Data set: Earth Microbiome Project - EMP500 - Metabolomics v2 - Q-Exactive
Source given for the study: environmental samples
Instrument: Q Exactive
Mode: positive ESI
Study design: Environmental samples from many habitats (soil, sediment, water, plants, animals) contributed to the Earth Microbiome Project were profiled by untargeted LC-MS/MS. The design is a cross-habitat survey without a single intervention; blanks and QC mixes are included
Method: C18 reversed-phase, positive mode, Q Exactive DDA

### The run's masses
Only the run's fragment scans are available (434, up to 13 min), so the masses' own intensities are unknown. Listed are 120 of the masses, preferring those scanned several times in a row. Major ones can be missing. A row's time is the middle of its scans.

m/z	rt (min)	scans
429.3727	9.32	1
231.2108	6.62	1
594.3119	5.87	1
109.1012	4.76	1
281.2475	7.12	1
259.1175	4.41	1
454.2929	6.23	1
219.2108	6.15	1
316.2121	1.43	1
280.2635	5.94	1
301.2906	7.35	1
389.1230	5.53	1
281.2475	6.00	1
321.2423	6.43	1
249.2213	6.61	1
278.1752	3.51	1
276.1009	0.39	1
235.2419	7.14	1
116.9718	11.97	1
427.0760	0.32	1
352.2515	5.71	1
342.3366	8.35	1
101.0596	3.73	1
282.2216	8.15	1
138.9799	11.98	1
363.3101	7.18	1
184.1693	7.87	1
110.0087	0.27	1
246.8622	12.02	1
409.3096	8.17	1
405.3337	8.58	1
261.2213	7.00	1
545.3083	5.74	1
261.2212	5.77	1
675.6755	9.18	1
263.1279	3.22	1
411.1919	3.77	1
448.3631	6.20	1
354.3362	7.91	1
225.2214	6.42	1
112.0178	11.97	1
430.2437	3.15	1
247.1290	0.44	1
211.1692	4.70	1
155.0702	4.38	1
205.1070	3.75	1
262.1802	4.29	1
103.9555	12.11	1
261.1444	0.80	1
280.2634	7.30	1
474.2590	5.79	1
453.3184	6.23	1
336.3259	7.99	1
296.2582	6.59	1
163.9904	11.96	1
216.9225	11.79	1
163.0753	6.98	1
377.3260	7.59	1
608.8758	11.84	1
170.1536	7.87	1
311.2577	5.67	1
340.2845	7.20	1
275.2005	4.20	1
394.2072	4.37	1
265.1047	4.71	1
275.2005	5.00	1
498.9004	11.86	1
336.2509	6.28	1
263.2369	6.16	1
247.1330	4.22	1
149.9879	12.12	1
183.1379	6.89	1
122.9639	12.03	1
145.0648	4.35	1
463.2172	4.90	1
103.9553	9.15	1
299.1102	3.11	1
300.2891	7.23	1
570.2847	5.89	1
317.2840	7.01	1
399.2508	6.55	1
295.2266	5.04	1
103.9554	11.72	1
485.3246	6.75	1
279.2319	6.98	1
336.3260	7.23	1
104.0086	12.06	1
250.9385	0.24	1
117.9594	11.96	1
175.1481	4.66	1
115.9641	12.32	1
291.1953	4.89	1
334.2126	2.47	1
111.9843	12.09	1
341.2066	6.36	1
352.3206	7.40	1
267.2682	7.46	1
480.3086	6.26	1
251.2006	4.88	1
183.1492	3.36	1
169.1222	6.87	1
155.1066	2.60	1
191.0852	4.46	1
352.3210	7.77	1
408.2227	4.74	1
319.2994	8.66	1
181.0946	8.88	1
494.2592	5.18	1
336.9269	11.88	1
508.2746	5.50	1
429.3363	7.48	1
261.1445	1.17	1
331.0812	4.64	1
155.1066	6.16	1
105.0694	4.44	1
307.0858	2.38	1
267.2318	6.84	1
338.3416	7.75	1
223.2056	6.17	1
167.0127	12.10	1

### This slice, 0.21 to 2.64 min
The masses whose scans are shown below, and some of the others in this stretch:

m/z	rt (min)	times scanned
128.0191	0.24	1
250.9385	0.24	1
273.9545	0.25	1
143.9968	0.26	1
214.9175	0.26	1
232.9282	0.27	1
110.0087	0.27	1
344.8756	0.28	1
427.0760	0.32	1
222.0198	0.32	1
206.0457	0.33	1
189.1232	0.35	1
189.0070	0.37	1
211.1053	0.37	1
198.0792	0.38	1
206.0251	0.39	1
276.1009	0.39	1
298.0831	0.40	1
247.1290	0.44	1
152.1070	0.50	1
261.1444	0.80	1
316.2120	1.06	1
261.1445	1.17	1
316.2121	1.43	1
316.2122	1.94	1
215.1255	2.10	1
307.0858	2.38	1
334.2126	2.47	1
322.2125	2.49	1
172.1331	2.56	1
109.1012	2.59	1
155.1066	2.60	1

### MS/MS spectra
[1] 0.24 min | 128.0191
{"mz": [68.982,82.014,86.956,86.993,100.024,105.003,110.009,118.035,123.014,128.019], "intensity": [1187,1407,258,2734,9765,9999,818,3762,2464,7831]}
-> Probably not a sample metabolite as such: magnesium adduct ion, MgC3H6NO3+.

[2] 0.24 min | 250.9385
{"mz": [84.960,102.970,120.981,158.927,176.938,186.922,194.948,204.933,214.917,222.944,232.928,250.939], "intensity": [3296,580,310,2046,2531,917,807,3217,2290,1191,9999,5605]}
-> Likely inorganic or metal-containing ion.

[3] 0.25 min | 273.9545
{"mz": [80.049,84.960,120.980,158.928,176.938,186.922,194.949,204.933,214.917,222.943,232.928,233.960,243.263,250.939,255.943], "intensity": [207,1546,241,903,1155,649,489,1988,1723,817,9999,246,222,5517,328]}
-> Likely inorganic or metal-containing ion.

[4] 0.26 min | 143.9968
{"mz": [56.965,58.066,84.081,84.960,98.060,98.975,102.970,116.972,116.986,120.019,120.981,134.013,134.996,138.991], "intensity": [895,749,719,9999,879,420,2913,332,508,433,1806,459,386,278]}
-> Likely inorganic or metal-containing ion.

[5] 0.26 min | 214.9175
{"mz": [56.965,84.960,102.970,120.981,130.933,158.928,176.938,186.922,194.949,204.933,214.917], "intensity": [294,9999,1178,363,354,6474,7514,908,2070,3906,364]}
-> Likely inorganic or metal-containing ion.

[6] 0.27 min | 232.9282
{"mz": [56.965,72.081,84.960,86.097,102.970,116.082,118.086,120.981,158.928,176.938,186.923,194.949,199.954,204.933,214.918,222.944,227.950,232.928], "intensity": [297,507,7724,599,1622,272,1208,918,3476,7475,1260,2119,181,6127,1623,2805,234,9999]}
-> Likely inorganic or metal-containing ion.

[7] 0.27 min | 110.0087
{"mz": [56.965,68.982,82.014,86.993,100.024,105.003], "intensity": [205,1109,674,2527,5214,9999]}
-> Probably not a sample metabolite as such: magnesium adduct ion, MgC3H4NO2+.

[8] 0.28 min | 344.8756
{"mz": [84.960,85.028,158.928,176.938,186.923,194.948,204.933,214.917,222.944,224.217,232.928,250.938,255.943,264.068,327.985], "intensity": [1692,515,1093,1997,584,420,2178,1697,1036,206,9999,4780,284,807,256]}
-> Likely inorganic or metal-containing ion.

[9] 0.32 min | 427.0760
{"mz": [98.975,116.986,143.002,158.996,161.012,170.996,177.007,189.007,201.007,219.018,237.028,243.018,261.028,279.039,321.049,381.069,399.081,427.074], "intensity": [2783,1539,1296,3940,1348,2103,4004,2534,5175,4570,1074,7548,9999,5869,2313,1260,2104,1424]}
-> Likely metal adduct ion.

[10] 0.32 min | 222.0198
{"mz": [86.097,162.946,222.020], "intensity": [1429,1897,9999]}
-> Likely choline sulfate, C[N+](C)(C)CCOS(=O)(=O)[O-] (C5H13NO4S, [M+K]+).
Ranked candidates for C5H13NO4S [M+K]+: choline sulfate, C[N+](C)(C)CCOS(=O)(=O)[O-], p=0.74; not listed, p=0.26
Assigned peaks: 86.097 C5H12N+; 162.946 C2H4KO4S+ (loss of C3H9N); 222.020 C5H13KNO4S+ precursor

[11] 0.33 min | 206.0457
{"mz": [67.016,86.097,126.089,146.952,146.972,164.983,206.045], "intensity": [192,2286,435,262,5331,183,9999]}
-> Appears at about the same time as scan 10, and together they fit one molecule, C5H13NO4S, as [M+K]+ there and [M+Na]+ here. Likely choline sulfate, C[N+](C)(C)CCOS(=O)(=O)[O-] (C5H13NO4S, [M+Na]+). Class: Organic sulfuric acids and derivatives.
Ranked candidates for C5H13NO4S [M+Na]+: choline sulfate, C[N+](C)(C)CCOS(=O)(=O)[O-], p=0.80; not listed, p=0.20
Assigned peaks: 86.097 C5H12N+; 126.089 C5H13NNaO+ (loss of SO3); 146.972 C2H4NaO4S+ (loss of C3H9N); 206.045 C5H13NNaO4S+ precursor

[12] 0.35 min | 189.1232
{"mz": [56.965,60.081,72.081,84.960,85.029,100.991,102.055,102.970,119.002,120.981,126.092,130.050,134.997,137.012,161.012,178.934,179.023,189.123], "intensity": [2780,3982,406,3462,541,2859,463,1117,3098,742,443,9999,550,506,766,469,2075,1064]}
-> Composition C8H17N2O3+; not identified further. This scan alone may not settle the call. Much of the strong signal is not assigned to this ion.

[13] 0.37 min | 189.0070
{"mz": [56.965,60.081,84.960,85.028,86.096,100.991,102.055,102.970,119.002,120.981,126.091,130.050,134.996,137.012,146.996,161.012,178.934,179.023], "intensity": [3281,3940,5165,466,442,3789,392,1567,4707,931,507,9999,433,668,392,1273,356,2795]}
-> Probably not a sample metabolite as such: calcium adduct ion, CaC5H9O5+.

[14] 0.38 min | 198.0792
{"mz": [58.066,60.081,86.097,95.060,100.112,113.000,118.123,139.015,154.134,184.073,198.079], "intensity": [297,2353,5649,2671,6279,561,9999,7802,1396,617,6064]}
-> Tentative composition C6H16NO4S+. This scan alone may not settle the call.
Ranked candidates for C6H16NO4S [M]+: CC(C[N+](C)(C)C)OS(=O)(=O)O (in silico), p=0.15; not listed, p=0.85
Assigned peaks: 60.081 C3H10N+; 86.097 C5H12N+; 100.112 C6H14N+ (loss of H2O4S); 118.123 C6H16NO+ (loss of SO3); 198.079 C6H16NO4S+ precursor

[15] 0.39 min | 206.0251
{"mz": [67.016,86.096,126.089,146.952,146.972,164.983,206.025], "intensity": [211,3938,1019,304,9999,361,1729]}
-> Likely inorganic or metal-containing ion.

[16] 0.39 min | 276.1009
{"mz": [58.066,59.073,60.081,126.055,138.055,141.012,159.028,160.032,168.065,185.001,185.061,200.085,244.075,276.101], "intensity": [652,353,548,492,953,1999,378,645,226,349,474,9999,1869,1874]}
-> Tentative composition C10H18N3O4S+. Another ion of the same compound would help confirm this.
Assigned peaks: 58.066 C3H8N+; 60.081 C3H10N+; 126.055 C6H8NO2+; 138.055 C7H8NO2+; 141.012 C5H5N2OS+; 200.085 C8H14N3OS+ (loss of C2H4O3); 244.075 C9H14N3O3S+ (loss of CH4O); 276.101 C10H18N3O4S+ precursor

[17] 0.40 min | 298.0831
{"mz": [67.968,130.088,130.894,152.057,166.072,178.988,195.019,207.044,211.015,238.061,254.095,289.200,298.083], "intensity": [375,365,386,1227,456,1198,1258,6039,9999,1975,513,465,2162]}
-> Tentative composition C10H17N3NaO4S+. Another ion of the same compound would help confirm this.
Assigned peaks: 178.988 C5H4N2NaO2S+; 195.019 C6H8N2NaO2S+; 207.044 C6H11N2O4S+ (loss of C4H6NNa); 211.015 C6H8N2NaO3S+ (loss of C4H9NO); 238.061 C8H13N3NaO2S+ (loss of C2H4O2); 298.083 C10H17N3NaO4S+ precursor

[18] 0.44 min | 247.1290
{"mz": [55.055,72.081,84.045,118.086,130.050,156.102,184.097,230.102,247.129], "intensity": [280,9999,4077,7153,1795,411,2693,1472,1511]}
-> Likely gamma-glutamylvaline, CC(C)C(NC(=O)CCC(N)C(=O)O)C(=O)O (C10H18N2O5, [M+H]+).
Ranked candidates for C10H18N2O5 [M+H]+: gamma-glutamylvaline, CC(C)C(NC(=O)CCC(N)C(=O)O)C(=O)O, p=0.71; 2-amino-5-[[(1S)-1-carboxybutyl]amino]-5-oxopentanoic acid, CCCC(NC(=O)CCC(N)C(=O)O)C(=O)O, p=0.04; not listed, p=0.25
Assigned peaks: 72.081 C4H10N+ valine immonium; 84.045 C4H6NO+; 118.086 C5H12NO2+; 130.050 C5H8NO3+; 156.102 C8H14NO2+ (loss of C2H5NO3); 184.097 C9H14NO3+ (loss of CH5NO2); 230.102 C10H16NO5+ (loss of NH3); 247.129 C10H19N2O5+ precursor

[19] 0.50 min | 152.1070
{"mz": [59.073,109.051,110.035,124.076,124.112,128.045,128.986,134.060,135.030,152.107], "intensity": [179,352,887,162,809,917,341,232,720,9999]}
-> Tentative composition C9H14NO+. This scan alone may not settle the call.

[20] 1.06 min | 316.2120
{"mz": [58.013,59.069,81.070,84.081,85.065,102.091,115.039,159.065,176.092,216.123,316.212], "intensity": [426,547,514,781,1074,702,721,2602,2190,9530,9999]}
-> [M+H]+ of C16H29NO5; best candidate, uncertain: COC(=O)CCC(=O)OCCN1C(C)(C)CC(O)CC1(C)C.
Ranked candidates for C16H29NO5 [M+H]+: COC(=O)CCC(=O)OCCN1C(C)(C)CC(O)CC1(C)C, p=0.65; C=C(CC(=O)OC)OOCCN1C(C)(C)CC(O)CC1(C)C, p=0.06; COC(=O)CCC(=O)OCCN1C(C)(C)CCC(O)C1(C)C, p=0.03; not listed, p=0.26
Assigned peaks: 81.070 C6H9+; 84.081 C5H10N+; 85.065 C5H9O+; 102.091 C5H12NO+; 115.039 C5H7O3+; 159.065 C7H11O4+; 176.092 C7H14NO4+; 216.123 C10H18NO4+; 316.212 C16H30NO5+ precursor

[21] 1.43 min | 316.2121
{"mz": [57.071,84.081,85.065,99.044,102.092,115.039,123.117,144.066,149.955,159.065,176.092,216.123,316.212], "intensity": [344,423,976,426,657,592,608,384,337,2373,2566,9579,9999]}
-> [M+H]+ of C16H29NO5; best candidate, uncertain: COC(=O)CCC(=O)OCCN1C(C)(C)CC(O)CC1(C)C.
Ranked candidates for C16H29NO5 [M+H]+: COC(=O)CCC(=O)OCCN1C(C)(C)CC(O)CC1(C)C, p=0.66; C=C(CC(=O)OC)OOCCN1C(C)(C)CC(O)CC1(C)C, p=0.06; COC(=O)CCC(=O)OCCN1C(C)(C)CCC(O)C1(C)C, p=0.03; not listed, p=0.25
Assigned peaks: 84.081 C5H10N+; 85.065 C5H9O+; 99.044 C5H7O2+; 102.092 C5H12NO+; 115.039 C5H7O3+; 123.117 C9H15+; 144.066 C6H10NO3+; 159.065 C7H11O4+; 176.092 C7H14NO4+; 216.123 C10H18NO4+; 316.212 C16H30NO5+ precursor

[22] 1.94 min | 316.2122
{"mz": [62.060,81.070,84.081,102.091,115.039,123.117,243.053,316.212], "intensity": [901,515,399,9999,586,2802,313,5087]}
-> C16H30NO5+; most likely C16H29NO5 as [M+H]+. No structure assigned. Class: Fatty Acyls.
Ranked candidates for C16H29NO5 [M+H]+: COC(=O)CCC(=O)OCCN1C(C)(C)CC(O)CC1(C)C, p=0.11; CC1(C)CC(OC(=O)CCCC(=O)O)CC(C)(C)N1CCO (in silico), p=0.03; COC(=O)CCC(=O)OC1CC(C)(C)N(CCO)C(C)(C)C1 (in silico), p=0.03; not listed, p=0.83
Assigned peaks: 62.060 C2H8NO+; 81.070 C6H9+; 102.091 C5H12NO+; 115.039 C5H7O3+; 123.117 C9H15+; 316.212 C16H30NO5+ precursor

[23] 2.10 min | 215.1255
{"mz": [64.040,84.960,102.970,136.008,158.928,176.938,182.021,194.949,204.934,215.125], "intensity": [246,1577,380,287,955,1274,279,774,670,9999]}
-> Likely inorganic or metal-containing ion.

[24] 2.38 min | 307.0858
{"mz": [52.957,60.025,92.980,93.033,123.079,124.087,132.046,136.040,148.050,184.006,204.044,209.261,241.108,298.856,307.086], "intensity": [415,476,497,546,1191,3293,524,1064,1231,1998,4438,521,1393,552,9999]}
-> Likely Cc1cc(C)nc(NS(=O)(=O)c2ccc(NC=O)cc2)n1 (C13H14N4O3S, [M+H]+). Class: Benzene and substituted derivatives.
Ranked candidates for C13H14N4O3S [M+H]+: Cc1cc(C)nc(NS(=O)(=O)c2ccc(NC=O)cc2)n1, p=0.71; not listed, p=0.29
Assigned peaks: 93.033 C6H5O+; 123.079 C6H9N3+•; 124.087 C6H10N3+; 136.040 C7H6NO2+; 148.050 C7H6N3O+; 184.006 C7H6NO3S+; 204.044 C6H10N3O3S+; 241.108 C13H13N4O+ (loss of H2O2S); 307.086 C13H15N4O3S+ precursor

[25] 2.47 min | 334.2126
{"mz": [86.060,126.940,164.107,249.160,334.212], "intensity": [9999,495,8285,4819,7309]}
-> C18H28N3O3+; most likely C18H27N3O3 as [M+H]+. No structure assigned.
Assigned peaks: 86.060 C4H8NO+; 164.107 C10H14NO+; 249.160 C14H21N2O2+ (loss of C4H7NO); 334.212 C18H28N3O3+ precursor

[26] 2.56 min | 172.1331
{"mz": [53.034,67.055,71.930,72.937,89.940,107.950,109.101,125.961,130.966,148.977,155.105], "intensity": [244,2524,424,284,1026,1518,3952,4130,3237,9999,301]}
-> C9H18NO2+; most likely C9H14O2 as [M+NH4]+. No structure assigned. Much of the strong signal is not assigned to this ion.

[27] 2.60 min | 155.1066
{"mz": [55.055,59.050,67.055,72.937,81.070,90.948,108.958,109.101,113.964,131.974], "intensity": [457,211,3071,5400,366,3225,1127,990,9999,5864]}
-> Appears at about the same time as scan 26, and together they fit one molecule, C9H14O2, as [M+NH4]+ there and [M+H]+ here. That would make the ion C9H15O2+.

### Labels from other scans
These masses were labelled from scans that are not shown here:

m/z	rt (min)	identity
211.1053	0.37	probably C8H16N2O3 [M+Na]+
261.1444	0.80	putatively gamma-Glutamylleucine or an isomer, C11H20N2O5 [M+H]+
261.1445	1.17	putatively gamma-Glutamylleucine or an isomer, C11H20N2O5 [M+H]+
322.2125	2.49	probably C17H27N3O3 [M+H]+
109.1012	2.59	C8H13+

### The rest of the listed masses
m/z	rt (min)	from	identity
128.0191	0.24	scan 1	probably a magnesium adduct ion
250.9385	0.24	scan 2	probably an inorganic or metal-containing ion
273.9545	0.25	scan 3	probably an inorganic or metal-containing ion
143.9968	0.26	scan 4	probably an inorganic or metal-containing ion
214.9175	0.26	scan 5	probably an inorganic or metal-containing ion
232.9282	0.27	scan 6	probably an inorganic or metal-containing ion
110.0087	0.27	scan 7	probably a magnesium adduct ion
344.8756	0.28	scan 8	probably an inorganic or metal-containing ion
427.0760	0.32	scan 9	probably a metal adduct ion
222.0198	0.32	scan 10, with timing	probably [M+K]+ of the molecule that gives 206.0457 (likely choline sulfate)
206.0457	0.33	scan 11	likely choline sulfate, C5H13NO4S [M+Na]+
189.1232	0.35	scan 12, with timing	probably [M+H]+ of the molecule that gives 211.1053 (C8H16N2O3)
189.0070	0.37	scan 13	probably a calcium adduct ion
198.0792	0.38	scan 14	tentatively C6H16NO4S+
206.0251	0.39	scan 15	probably an inorganic or metal-containing ion
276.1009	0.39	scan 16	tentatively C10H18N3O4S+
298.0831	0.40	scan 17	tentatively C10H17N3NaO4S+
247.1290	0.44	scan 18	likely gamma-glutamylvaline, C10H18N2O5 [M+H]+
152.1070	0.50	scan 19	tentatively C9H14NO+
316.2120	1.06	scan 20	tentatively COC(=O)CCC(=O)OCCN1C(C)(C)CC(O)CC1(C)C, C16H29NO5 [M+H]+, usually a lab contaminant
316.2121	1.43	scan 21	tentatively COC(=O)CCC(=O)OCCN1C(C)(C)CC(O)CC1(C)C, C16H29NO5 [M+H]+, usually a lab contaminant
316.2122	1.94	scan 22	probably C16H29NO5 [M+H]+
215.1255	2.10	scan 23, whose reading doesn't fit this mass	unlabelled
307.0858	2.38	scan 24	likely Cc1cc(C)nc(NS(=O)(=O)c2ccc(NC=O)cc2)n1, C13H14N4O3S [M+H]+
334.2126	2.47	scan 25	probably C18H27N3O3 [M+H]+
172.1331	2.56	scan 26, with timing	probably [M+NH4]+ of the molecule that gives 155.1066 (C9H14O2)
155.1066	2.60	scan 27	probably C9H14O2 [M+H]+ (the spectrum may be mixed)

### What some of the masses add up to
- At 0.33 min, 2 masses probably come from one molecule, likely choline sulfate (C5H13NO4S): 206.0457 [M+Na]+ and 222.0198 [M+K]+.
- At 0.37 min, 2 masses probably come from one molecule, C8H16N2O3: 211.1053 [M+Na]+ and 189.1232 [M+H]+.
- At 2.60 min, 2 masses probably come from one molecule, C9H14O2: 155.1066 [M+H]+ and 172.1331 [M+NH4]+.